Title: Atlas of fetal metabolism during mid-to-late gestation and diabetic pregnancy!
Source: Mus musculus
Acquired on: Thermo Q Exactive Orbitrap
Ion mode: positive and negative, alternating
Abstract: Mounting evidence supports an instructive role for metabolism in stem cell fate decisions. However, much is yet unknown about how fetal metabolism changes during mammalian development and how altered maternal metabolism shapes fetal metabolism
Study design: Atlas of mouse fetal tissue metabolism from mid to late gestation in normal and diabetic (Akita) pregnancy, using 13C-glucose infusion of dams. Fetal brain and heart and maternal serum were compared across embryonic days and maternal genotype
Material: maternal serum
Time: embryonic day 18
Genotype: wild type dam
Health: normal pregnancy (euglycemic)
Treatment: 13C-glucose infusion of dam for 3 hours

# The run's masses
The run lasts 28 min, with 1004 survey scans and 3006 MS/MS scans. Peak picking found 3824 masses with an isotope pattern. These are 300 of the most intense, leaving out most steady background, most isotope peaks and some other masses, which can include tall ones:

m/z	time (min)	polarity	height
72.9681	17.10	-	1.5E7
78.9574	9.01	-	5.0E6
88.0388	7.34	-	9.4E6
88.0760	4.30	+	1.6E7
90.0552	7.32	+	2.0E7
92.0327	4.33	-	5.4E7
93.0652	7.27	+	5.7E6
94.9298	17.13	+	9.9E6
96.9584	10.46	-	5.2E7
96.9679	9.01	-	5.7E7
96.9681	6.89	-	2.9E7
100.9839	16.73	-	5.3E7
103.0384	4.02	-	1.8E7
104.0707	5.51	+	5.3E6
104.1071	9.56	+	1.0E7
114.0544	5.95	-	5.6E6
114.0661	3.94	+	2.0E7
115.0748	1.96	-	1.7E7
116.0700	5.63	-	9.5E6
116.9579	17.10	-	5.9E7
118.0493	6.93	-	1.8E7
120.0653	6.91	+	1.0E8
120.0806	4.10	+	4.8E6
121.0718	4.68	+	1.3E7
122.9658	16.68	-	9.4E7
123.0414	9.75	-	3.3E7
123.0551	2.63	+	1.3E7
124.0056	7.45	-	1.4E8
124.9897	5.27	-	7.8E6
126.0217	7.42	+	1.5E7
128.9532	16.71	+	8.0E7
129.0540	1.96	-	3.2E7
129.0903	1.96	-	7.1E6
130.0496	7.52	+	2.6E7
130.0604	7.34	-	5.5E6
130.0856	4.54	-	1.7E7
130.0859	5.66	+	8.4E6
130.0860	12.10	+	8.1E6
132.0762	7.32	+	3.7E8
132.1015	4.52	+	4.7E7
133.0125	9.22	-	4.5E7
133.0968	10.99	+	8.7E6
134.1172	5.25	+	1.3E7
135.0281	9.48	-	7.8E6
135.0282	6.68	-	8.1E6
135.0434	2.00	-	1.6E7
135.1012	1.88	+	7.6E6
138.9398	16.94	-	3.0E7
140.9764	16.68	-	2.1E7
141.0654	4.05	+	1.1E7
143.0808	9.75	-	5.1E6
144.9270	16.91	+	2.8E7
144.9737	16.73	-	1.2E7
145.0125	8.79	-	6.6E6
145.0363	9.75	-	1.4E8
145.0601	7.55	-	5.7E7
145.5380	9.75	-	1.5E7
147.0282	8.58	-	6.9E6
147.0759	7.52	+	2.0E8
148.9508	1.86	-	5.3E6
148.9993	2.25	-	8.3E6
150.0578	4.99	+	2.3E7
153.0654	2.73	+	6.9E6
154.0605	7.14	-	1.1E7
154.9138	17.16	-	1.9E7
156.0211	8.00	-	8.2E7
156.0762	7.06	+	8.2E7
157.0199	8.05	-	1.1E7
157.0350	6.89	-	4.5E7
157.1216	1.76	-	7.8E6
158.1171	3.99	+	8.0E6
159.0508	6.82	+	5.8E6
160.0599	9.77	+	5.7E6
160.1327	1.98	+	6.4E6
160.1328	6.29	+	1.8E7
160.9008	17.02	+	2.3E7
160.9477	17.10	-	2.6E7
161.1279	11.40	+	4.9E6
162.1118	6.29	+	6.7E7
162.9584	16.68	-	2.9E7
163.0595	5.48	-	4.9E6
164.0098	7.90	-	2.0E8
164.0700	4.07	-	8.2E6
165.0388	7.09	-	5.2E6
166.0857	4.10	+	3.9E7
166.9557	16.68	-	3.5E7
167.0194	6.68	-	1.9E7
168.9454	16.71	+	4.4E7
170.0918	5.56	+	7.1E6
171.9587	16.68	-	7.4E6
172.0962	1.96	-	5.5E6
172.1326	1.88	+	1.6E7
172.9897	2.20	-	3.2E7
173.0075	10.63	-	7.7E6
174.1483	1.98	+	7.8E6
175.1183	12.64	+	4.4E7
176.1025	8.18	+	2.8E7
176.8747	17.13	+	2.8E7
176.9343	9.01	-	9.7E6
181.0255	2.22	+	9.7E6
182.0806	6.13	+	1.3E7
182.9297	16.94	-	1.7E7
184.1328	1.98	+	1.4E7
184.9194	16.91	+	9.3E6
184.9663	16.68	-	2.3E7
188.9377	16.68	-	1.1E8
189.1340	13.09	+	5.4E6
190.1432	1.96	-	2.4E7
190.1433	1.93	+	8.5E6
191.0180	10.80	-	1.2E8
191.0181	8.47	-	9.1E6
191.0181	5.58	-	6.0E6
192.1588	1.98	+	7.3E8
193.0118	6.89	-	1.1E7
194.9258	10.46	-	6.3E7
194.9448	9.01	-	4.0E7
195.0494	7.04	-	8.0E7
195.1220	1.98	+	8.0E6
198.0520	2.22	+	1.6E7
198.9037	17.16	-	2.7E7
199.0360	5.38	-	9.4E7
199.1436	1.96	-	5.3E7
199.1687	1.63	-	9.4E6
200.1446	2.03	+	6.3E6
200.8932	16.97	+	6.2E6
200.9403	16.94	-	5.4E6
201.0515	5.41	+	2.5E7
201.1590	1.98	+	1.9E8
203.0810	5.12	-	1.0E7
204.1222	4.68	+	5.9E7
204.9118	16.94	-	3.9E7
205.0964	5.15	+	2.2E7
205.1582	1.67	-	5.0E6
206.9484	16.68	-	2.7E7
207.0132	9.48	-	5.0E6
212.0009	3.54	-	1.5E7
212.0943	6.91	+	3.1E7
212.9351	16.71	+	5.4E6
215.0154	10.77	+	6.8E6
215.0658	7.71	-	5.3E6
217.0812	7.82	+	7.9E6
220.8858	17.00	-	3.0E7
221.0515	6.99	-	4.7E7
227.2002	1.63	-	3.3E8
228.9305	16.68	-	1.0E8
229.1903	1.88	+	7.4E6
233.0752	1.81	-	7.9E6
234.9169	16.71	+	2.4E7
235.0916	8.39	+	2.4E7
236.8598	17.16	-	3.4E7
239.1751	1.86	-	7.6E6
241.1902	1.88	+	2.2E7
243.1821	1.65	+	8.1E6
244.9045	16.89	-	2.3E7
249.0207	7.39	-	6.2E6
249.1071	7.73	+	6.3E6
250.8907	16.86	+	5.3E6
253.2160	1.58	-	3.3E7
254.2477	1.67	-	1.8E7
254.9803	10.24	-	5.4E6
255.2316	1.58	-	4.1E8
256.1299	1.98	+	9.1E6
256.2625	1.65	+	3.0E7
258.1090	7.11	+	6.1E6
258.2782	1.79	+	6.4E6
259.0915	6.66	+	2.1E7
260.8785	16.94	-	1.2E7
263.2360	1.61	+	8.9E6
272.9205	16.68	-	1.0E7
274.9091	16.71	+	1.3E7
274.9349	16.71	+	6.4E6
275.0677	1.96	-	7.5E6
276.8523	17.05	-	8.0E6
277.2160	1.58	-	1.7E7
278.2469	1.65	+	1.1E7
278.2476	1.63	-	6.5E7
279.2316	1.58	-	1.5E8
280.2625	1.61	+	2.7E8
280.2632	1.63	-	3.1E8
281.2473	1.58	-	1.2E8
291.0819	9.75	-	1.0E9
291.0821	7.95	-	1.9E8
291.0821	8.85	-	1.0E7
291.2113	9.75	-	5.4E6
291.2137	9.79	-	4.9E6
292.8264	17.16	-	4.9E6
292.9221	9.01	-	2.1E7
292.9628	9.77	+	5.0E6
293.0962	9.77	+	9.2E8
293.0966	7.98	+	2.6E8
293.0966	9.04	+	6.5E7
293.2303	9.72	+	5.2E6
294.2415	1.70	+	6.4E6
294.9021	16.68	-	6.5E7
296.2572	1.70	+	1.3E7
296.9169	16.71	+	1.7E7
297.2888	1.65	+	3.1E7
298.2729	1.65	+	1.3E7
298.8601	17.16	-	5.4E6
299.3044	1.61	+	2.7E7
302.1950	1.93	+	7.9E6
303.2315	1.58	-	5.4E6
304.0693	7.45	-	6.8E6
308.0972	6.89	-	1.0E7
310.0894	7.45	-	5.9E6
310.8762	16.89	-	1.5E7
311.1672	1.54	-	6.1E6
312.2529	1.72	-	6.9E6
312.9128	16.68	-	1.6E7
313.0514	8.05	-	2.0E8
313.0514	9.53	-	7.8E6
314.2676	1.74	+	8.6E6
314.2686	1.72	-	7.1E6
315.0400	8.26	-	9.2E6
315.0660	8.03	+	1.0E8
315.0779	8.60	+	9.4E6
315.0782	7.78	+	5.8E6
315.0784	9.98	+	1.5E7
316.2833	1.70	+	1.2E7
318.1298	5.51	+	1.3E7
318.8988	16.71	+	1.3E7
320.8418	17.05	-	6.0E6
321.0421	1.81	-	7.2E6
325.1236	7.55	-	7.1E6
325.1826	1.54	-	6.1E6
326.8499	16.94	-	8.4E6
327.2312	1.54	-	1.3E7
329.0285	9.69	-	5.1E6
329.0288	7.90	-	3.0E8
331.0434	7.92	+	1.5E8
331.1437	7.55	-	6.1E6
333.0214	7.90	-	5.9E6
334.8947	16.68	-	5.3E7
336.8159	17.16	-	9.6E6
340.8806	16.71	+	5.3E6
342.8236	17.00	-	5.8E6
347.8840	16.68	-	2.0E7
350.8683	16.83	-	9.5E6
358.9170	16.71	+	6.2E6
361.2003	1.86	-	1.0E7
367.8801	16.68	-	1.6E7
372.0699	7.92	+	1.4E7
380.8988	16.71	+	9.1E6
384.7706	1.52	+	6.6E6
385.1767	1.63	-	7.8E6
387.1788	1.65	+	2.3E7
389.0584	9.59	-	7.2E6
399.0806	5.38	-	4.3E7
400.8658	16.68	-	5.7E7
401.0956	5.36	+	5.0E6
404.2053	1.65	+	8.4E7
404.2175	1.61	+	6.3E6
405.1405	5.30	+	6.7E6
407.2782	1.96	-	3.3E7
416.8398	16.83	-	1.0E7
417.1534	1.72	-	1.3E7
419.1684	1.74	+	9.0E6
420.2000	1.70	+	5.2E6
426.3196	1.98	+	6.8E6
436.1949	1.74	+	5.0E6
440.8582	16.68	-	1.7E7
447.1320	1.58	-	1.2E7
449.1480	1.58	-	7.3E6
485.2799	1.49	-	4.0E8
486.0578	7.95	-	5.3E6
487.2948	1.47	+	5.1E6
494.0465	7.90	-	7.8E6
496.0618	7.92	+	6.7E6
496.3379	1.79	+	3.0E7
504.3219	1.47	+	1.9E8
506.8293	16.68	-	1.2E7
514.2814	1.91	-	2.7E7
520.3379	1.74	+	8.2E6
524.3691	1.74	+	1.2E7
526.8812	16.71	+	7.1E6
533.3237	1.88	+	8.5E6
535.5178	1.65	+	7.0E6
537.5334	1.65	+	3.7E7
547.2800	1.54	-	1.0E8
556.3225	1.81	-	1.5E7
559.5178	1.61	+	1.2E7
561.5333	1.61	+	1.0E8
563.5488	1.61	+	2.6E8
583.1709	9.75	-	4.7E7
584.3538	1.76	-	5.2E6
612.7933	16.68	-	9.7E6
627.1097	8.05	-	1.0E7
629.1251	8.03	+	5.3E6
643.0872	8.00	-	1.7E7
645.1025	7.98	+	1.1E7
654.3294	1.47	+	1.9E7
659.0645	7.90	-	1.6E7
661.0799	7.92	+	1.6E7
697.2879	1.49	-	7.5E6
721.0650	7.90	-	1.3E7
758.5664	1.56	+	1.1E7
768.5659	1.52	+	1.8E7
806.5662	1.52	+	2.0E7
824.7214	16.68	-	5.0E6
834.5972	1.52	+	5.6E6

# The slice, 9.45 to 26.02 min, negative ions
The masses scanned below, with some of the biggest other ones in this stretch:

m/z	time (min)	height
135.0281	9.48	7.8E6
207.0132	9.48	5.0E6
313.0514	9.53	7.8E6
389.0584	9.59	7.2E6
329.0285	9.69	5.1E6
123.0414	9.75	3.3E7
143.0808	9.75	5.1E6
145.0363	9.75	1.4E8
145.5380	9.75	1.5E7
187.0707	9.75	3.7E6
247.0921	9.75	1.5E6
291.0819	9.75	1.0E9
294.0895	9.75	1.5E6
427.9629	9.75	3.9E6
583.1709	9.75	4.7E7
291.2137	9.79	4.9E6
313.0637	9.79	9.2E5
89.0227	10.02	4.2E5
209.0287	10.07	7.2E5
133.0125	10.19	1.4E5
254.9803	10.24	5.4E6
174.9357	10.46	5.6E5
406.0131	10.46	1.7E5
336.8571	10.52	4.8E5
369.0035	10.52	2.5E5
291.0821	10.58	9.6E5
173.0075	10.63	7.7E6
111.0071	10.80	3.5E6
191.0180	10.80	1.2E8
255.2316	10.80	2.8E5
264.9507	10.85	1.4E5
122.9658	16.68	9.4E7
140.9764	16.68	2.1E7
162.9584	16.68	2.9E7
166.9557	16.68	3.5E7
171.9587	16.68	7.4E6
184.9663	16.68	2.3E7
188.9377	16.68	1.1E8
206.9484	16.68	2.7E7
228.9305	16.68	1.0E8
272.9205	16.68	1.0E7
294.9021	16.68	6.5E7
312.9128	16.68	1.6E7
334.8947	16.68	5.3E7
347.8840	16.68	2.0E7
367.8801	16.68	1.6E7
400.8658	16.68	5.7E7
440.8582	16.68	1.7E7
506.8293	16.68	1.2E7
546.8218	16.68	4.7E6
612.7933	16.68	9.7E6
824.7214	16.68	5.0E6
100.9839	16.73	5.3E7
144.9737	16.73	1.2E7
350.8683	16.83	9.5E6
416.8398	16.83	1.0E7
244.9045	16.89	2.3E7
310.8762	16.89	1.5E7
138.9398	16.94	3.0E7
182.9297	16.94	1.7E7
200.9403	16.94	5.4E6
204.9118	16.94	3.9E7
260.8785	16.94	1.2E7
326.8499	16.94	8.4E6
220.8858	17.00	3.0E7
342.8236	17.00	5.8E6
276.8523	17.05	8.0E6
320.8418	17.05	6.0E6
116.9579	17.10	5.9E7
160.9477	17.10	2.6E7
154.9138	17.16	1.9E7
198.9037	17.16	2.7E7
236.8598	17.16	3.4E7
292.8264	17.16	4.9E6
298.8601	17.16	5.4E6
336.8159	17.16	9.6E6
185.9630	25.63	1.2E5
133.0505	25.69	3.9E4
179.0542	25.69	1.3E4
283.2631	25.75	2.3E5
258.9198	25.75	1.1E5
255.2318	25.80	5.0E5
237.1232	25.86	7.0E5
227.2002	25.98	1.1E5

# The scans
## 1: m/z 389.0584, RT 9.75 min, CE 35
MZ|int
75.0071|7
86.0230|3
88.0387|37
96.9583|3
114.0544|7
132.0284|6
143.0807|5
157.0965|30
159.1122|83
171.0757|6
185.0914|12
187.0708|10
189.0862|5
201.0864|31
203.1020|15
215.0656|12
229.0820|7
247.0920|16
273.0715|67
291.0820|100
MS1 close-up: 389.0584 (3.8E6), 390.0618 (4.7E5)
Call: Best ion formula, uncertain: C10H18N2O12P-.

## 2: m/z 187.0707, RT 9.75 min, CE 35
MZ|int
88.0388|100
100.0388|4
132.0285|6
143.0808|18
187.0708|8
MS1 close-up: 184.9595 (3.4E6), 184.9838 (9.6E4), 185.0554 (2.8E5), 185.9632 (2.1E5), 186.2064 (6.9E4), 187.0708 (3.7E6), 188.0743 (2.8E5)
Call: Best ion formula, uncertain: C7H11N2O4-. Another ion of the same compound would help confirm this. Some main peaks are unassigned, so the spectrum may be mixed.

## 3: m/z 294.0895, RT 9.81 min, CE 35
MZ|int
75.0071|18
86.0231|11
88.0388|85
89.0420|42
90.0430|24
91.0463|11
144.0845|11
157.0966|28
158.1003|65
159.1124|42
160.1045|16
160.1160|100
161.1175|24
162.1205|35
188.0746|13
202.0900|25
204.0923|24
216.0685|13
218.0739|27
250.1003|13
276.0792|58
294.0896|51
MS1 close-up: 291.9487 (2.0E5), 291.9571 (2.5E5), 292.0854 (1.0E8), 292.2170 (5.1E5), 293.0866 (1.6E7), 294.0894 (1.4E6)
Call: Precursor loses H2O to 276.0792, CO2 to 250.1003.

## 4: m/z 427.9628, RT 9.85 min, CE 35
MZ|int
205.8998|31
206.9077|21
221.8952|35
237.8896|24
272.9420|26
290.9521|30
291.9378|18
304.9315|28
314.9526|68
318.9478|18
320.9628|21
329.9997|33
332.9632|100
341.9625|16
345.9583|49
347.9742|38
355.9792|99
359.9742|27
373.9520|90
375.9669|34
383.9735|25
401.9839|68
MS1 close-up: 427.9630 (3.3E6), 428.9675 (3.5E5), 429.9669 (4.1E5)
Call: Likely inorganic or metal-containing ion. Confidence 0.80.

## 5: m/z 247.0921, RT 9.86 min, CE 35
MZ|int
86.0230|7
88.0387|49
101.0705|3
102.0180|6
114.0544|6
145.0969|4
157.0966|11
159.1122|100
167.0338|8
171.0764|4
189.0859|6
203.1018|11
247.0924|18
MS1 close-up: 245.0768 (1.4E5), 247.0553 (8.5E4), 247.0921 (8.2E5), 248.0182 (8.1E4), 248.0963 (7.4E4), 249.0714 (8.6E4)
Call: Composition C9H15N2O6-; not identified further. Some main peaks are unassigned, so the spectrum may be mixed.

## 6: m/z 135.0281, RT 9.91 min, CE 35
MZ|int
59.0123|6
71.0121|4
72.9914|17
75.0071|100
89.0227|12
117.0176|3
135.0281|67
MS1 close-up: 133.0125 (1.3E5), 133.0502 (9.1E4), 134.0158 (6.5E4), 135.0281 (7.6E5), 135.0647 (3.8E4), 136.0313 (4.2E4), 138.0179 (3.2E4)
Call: Precursor loses CH2O2 to 89.0227, C2H4O2 to 75.0071.

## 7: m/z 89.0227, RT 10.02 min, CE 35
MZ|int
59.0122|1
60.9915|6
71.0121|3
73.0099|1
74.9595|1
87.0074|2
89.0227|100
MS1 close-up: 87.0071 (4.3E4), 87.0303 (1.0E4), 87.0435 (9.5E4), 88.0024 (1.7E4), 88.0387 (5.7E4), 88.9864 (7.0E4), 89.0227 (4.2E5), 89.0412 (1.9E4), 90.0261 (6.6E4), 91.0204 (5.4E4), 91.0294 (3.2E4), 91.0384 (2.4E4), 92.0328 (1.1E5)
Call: Precursor loses H2O to 71.0121, C2H4 to 60.9915, CH2O to 59.0122.

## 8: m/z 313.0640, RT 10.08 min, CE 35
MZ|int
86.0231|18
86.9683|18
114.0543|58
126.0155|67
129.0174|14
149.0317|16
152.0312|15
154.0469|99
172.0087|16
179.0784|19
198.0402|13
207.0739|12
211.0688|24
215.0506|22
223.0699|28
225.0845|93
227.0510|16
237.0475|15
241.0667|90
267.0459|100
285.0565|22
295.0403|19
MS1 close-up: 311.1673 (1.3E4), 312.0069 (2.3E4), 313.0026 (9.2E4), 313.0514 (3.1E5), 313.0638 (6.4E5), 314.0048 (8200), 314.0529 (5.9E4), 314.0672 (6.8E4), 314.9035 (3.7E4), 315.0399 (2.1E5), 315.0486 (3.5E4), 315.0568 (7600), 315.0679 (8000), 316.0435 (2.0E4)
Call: Composition C10H14N2NaO8-; not identified further. Confidence 0.98. Likely class: Carboxylic acids and derivatives. Another ion of the same compound would help confirm this.
Annotated peaks: 241.0667: C6H13N2O8- (C4HNa lost) | 237.0475: C8H10N2NaO5- (C2H4O3 lost) | 227.0510: C5H11N2O8- (C5H3Na lost) | 225.0845: C8H14N2NaO4- (C2O4 lost) | 223.0699: C8H12N2NaO4- (C2H2O4 lost) | 215.0506: C4H11N2O8- (C6H3Na lost) | 211.0688: C7H12N2NaO4- | 207.0739: C8H12N2NaO3- | 198.0402: C8H8NO5- | 172.0087: C2H6NO8- | 129.0174: C3H6NaO4- | 114.0543: C3H9NNaO2- | 86.0231: CH5NNaO2-

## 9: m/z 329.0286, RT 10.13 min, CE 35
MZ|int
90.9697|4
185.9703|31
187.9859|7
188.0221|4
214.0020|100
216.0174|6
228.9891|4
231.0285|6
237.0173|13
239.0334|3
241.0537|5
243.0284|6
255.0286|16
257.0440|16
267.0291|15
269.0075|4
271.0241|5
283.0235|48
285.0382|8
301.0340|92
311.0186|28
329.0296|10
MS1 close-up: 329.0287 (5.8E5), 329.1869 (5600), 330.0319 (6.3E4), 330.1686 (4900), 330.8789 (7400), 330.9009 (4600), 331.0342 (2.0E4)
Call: Best ion formula, uncertain: C16H9O8-. The call may need more than this one scan. Confidence 0.74.
Annotated peaks: 329.0296: C16H9O8- (precursor) | 301.0340: C15H9O7- (CO lost) | 285.0382: C15H9O6- (CO2 lost) | 257.0440: C14H9O5- (C2O3 lost) | 243.0284: C13H7O5- (C3H2O3 lost) | 231.0285: C12H7O5- (C4H2O3 lost)

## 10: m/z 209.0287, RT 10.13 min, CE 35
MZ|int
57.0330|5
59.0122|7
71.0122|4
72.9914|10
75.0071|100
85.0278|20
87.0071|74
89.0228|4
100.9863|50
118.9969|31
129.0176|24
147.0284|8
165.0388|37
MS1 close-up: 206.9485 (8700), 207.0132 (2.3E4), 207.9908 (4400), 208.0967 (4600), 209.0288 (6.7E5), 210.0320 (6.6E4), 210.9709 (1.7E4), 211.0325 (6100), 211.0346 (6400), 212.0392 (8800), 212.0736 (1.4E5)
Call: Likely formula C6H10O8 ([M-H]-, ion C6H9O8-). Some main peaks are unassigned, so the spectrum may be mixed.

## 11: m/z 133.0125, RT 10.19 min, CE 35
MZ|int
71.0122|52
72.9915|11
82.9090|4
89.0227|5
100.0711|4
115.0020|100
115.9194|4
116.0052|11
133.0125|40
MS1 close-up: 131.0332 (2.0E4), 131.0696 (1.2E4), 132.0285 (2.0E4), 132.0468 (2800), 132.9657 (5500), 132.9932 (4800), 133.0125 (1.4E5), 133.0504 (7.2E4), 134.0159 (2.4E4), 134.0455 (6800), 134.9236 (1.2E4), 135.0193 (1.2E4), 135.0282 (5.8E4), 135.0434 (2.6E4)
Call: Precursor loses H2O to 115.0020, C2H4O2 to 72.9915.

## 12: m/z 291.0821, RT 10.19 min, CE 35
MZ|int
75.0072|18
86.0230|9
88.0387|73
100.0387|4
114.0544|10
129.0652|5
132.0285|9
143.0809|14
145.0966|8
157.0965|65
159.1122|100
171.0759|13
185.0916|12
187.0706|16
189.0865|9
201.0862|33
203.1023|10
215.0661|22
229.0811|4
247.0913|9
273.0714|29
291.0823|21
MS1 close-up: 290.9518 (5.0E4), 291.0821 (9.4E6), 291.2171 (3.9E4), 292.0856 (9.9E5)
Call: EDTA, O=C(O)CN(CCN(CC(=O)O)CC(=O)O)CC(=O)O; C10H16N2O8, [M-H]-. No standard was run.

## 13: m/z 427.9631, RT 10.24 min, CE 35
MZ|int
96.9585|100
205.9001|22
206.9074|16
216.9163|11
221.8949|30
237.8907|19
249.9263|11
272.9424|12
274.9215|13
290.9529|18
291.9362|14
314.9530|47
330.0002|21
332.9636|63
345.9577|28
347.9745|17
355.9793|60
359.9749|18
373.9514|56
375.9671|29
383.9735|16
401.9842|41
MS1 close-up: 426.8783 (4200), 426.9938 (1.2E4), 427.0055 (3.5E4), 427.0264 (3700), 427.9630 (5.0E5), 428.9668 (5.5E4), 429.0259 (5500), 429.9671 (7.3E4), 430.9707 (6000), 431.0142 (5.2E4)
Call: Likely inorganic or metal-containing ion. Confidence 0.80.

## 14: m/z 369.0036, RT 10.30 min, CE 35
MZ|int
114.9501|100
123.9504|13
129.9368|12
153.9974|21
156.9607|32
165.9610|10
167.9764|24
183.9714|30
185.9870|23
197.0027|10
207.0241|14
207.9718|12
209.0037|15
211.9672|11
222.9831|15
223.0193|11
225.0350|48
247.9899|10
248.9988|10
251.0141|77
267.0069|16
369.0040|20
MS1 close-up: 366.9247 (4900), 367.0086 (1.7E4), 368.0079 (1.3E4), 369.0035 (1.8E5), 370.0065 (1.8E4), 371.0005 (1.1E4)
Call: Likely inorganic or metal-containing ion. This scan alone may not settle the call. Confidence 0.78.

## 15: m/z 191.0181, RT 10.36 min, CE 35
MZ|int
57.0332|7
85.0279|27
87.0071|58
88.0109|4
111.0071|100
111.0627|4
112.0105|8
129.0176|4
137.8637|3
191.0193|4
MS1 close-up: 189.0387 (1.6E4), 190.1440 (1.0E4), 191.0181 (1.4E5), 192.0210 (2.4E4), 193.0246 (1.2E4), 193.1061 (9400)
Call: Composition C6H7O7-; not identified further. This scan alone may not settle the call. Some main peaks are unassigned, so the spectrum may be mixed.

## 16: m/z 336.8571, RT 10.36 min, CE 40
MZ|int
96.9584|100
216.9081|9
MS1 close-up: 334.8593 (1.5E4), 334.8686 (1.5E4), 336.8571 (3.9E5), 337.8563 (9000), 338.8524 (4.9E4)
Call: Likely inorganic or metal-containing ion. Confidence 0.80.

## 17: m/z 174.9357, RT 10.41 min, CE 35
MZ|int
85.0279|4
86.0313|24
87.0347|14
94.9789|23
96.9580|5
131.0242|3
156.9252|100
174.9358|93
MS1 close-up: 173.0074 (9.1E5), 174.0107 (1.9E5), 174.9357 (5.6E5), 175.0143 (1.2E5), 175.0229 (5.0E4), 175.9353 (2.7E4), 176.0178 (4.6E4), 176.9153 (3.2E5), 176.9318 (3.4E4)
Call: Likely inorganic or metal-containing ion. Confidence 0.80.

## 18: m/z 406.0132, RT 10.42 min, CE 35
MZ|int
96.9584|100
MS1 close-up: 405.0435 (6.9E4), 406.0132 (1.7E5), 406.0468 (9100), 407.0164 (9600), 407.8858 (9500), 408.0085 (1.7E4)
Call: Likely inorganic or metal-containing ion. Confidence 0.80.

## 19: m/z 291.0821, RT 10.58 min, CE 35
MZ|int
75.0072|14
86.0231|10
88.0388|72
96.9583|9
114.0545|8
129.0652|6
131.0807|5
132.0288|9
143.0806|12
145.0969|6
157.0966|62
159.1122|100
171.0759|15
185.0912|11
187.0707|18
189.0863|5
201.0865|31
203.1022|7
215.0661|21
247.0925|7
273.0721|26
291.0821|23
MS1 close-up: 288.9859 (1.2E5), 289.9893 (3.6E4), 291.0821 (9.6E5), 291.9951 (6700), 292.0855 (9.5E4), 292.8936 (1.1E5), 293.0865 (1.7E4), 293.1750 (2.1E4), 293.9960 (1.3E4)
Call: EDTA, O=C(O)CN(CCN(CC(=O)O)CC(=O)O)CC(=O)O; C10H16N2O8, [M-H]-. No standard was run.

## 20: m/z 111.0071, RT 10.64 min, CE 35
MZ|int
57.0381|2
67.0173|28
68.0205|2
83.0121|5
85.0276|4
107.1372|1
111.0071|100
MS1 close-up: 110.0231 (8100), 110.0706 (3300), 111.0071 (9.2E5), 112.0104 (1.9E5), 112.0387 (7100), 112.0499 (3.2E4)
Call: Precursor loses CO to 83.0121, CO2 to 67.0173.

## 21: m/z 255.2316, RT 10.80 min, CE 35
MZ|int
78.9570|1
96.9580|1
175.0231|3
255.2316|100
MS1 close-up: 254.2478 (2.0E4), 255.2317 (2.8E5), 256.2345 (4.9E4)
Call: Composition C16H31O2-; not identified further.

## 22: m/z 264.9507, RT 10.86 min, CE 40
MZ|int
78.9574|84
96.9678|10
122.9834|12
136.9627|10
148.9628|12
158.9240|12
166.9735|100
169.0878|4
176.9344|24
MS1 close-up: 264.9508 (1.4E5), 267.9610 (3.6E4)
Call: Tentatively 2,3-Bisphosphoglyceric acid, O=C(O)C(COP(=O)(O)O)OP(=O)(O)O (C3H8O10P2, [M-H]-).

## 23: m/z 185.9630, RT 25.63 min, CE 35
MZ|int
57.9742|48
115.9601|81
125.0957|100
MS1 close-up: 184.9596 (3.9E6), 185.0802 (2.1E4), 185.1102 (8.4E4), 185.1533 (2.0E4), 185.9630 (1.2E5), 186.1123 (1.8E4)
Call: Likely inorganic or metal-containing ion. This scan alone may not settle the call. Confidence 0.78.

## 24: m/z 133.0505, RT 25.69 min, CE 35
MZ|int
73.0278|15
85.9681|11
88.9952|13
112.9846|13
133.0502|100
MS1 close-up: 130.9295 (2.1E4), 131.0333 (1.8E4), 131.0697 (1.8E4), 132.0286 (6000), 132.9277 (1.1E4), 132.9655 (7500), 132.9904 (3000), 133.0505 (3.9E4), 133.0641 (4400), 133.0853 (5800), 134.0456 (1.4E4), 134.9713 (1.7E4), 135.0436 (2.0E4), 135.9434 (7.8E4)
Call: Best ion formula, uncertain: C5H9O4-. This scan alone may not settle the call.

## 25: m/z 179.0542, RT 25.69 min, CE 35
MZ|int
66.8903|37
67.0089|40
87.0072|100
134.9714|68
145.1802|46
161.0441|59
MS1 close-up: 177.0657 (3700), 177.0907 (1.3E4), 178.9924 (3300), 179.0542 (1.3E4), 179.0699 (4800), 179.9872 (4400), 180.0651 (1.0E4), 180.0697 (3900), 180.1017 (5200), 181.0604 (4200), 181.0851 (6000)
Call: Best ion formula, uncertain: C6H11O6-. Another ion of the same compound would help confirm this. Some main peaks are unassigned, so the spectrum may be mixed.

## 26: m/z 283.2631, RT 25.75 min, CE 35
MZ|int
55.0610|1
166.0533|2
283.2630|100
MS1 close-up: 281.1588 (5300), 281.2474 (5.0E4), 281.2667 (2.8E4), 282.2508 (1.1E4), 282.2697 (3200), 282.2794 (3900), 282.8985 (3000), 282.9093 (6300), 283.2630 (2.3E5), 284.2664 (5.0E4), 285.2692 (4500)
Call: Composition C18H35O2-; not identified further. This scan alone may not settle the call.

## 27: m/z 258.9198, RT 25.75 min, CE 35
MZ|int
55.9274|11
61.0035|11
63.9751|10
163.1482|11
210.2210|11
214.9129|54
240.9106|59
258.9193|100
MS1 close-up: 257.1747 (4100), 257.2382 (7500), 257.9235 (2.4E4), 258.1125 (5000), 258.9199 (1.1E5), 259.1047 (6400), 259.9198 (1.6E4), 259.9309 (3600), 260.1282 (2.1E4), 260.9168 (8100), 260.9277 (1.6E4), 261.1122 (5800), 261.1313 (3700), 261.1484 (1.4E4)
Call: Likely inorganic or metal-containing ion. Confidence 0.80.

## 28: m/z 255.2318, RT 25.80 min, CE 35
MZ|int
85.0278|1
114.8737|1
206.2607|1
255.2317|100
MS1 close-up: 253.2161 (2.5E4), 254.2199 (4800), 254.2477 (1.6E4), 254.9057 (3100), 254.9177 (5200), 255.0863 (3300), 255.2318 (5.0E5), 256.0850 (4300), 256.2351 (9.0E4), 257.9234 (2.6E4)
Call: Best ion formula, uncertain: C16H31O2-.

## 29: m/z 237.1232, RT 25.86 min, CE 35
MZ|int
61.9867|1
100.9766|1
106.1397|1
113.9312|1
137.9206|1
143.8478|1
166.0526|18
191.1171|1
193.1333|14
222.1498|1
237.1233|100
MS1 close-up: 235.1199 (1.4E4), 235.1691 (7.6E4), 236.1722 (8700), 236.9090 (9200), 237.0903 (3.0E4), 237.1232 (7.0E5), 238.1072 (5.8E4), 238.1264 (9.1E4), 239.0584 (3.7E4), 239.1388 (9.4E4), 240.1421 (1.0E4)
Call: Best ion formula, uncertain: C12H17N2O3-. This scan alone may not settle the call.

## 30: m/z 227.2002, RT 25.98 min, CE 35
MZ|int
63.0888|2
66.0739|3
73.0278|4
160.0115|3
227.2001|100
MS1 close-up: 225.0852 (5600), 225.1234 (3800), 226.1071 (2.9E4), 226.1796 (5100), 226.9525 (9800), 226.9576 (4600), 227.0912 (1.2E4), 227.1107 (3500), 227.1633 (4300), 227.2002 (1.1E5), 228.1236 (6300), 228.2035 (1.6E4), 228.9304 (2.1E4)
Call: Best ion formula, uncertain: C14H27O2-.

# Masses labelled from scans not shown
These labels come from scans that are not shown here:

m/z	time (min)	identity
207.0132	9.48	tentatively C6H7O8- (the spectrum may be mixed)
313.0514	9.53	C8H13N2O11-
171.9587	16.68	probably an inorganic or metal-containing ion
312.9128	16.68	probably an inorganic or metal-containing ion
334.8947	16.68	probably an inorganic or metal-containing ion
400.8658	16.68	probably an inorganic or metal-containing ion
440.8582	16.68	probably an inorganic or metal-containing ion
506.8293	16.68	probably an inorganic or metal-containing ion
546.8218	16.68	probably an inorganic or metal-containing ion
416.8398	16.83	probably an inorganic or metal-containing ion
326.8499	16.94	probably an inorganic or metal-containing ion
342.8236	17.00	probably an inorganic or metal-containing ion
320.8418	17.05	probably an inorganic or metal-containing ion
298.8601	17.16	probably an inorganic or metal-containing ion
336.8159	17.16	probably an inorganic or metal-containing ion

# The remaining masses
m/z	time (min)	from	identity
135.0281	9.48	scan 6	unknown
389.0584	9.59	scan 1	tentatively C10H18N2O12P-
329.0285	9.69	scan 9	tentatively C16H9O8-
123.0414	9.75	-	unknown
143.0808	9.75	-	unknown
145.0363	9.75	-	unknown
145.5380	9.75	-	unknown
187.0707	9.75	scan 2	tentatively C7H11N2O4- (the spectrum may be mixed)
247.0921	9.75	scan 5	probably C9H15N2O6- (the spectrum may be mixed)
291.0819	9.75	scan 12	likely EDTA, C10H16N2O8 [M-H]-, usually a lab contaminant
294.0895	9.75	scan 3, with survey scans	probably an isotope peak of 291.0819
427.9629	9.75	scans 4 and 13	probably an inorganic or metal-containing ion
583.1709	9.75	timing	probably [2M-H]- of the molecule that gives 291.0819 (likely EDTA), usually a lab contaminant
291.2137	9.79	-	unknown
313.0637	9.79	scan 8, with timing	probably [M+Na-2H]- of the molecule that gives 291.0819 (likely EDTA), usually a lab contaminant
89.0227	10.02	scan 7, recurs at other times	unknown (perhaps background, or a peak's tail)
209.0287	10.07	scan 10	probably C6H10O8 [M-H]- (the spectrum may be mixed)
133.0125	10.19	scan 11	unknown
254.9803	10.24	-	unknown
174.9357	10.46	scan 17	probably an inorganic or metal-containing ion
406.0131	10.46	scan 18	probably an inorganic or metal-containing ion
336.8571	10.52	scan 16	probably an inorganic or metal-containing ion
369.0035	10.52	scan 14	probably an inorganic or metal-containing ion
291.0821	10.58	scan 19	likely EDTA, C10H16N2O8 [M-H]-, usually a lab contaminant
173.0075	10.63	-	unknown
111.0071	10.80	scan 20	unknown
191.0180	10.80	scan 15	probably C6H7O7- (the spectrum may be mixed)
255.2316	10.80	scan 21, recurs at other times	probably C16H31O2- (perhaps background, or a peak's tail)
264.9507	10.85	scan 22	tentatively 2,3-Bisphosphoglyceric acid, C3H8O10P2 [M-H]-
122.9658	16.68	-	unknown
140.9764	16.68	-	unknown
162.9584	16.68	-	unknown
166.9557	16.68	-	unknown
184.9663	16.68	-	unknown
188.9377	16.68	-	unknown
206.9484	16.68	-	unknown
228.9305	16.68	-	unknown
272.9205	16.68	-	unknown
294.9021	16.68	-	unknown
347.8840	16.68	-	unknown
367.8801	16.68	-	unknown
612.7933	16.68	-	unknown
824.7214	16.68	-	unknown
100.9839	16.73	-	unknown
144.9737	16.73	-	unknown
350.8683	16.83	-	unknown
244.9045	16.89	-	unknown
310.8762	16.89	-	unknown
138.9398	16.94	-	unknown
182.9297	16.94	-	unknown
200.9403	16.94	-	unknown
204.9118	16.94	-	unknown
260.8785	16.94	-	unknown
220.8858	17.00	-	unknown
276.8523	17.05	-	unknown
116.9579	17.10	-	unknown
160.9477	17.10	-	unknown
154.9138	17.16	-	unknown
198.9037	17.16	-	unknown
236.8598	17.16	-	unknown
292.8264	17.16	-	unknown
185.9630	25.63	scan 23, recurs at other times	probably an inorganic or metal-containing ion (perhaps background, or a peak's tail)
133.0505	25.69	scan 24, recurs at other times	tentatively C5H9O4- (perhaps background, or a peak's tail)
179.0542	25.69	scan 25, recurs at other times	tentatively C6H11O6- (the spectrum may be mixed) (perhaps background, or a peak's tail)
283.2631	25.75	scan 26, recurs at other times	probably C18H35O2- (perhaps background, or a peak's tail)
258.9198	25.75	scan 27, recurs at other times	probably an inorganic or metal-containing ion (perhaps background, or a peak's tail)
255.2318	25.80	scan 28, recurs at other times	tentatively C16H31O2- (perhaps background, or a peak's tail)
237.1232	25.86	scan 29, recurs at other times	tentatively C12H17N2O3- (perhaps background, or a peak's tail)
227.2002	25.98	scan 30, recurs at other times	tentatively C14H27O2- (perhaps background, or a peak's tail)

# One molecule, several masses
- At 9.75 min, 3 masses probably come from one molecule, likely EDTA (C10H16N2O8), usually a lab contaminant: 291.0819 [M-H]-, 313.0637 [M+Na-2H]- and 583.1709 [2M-H]-.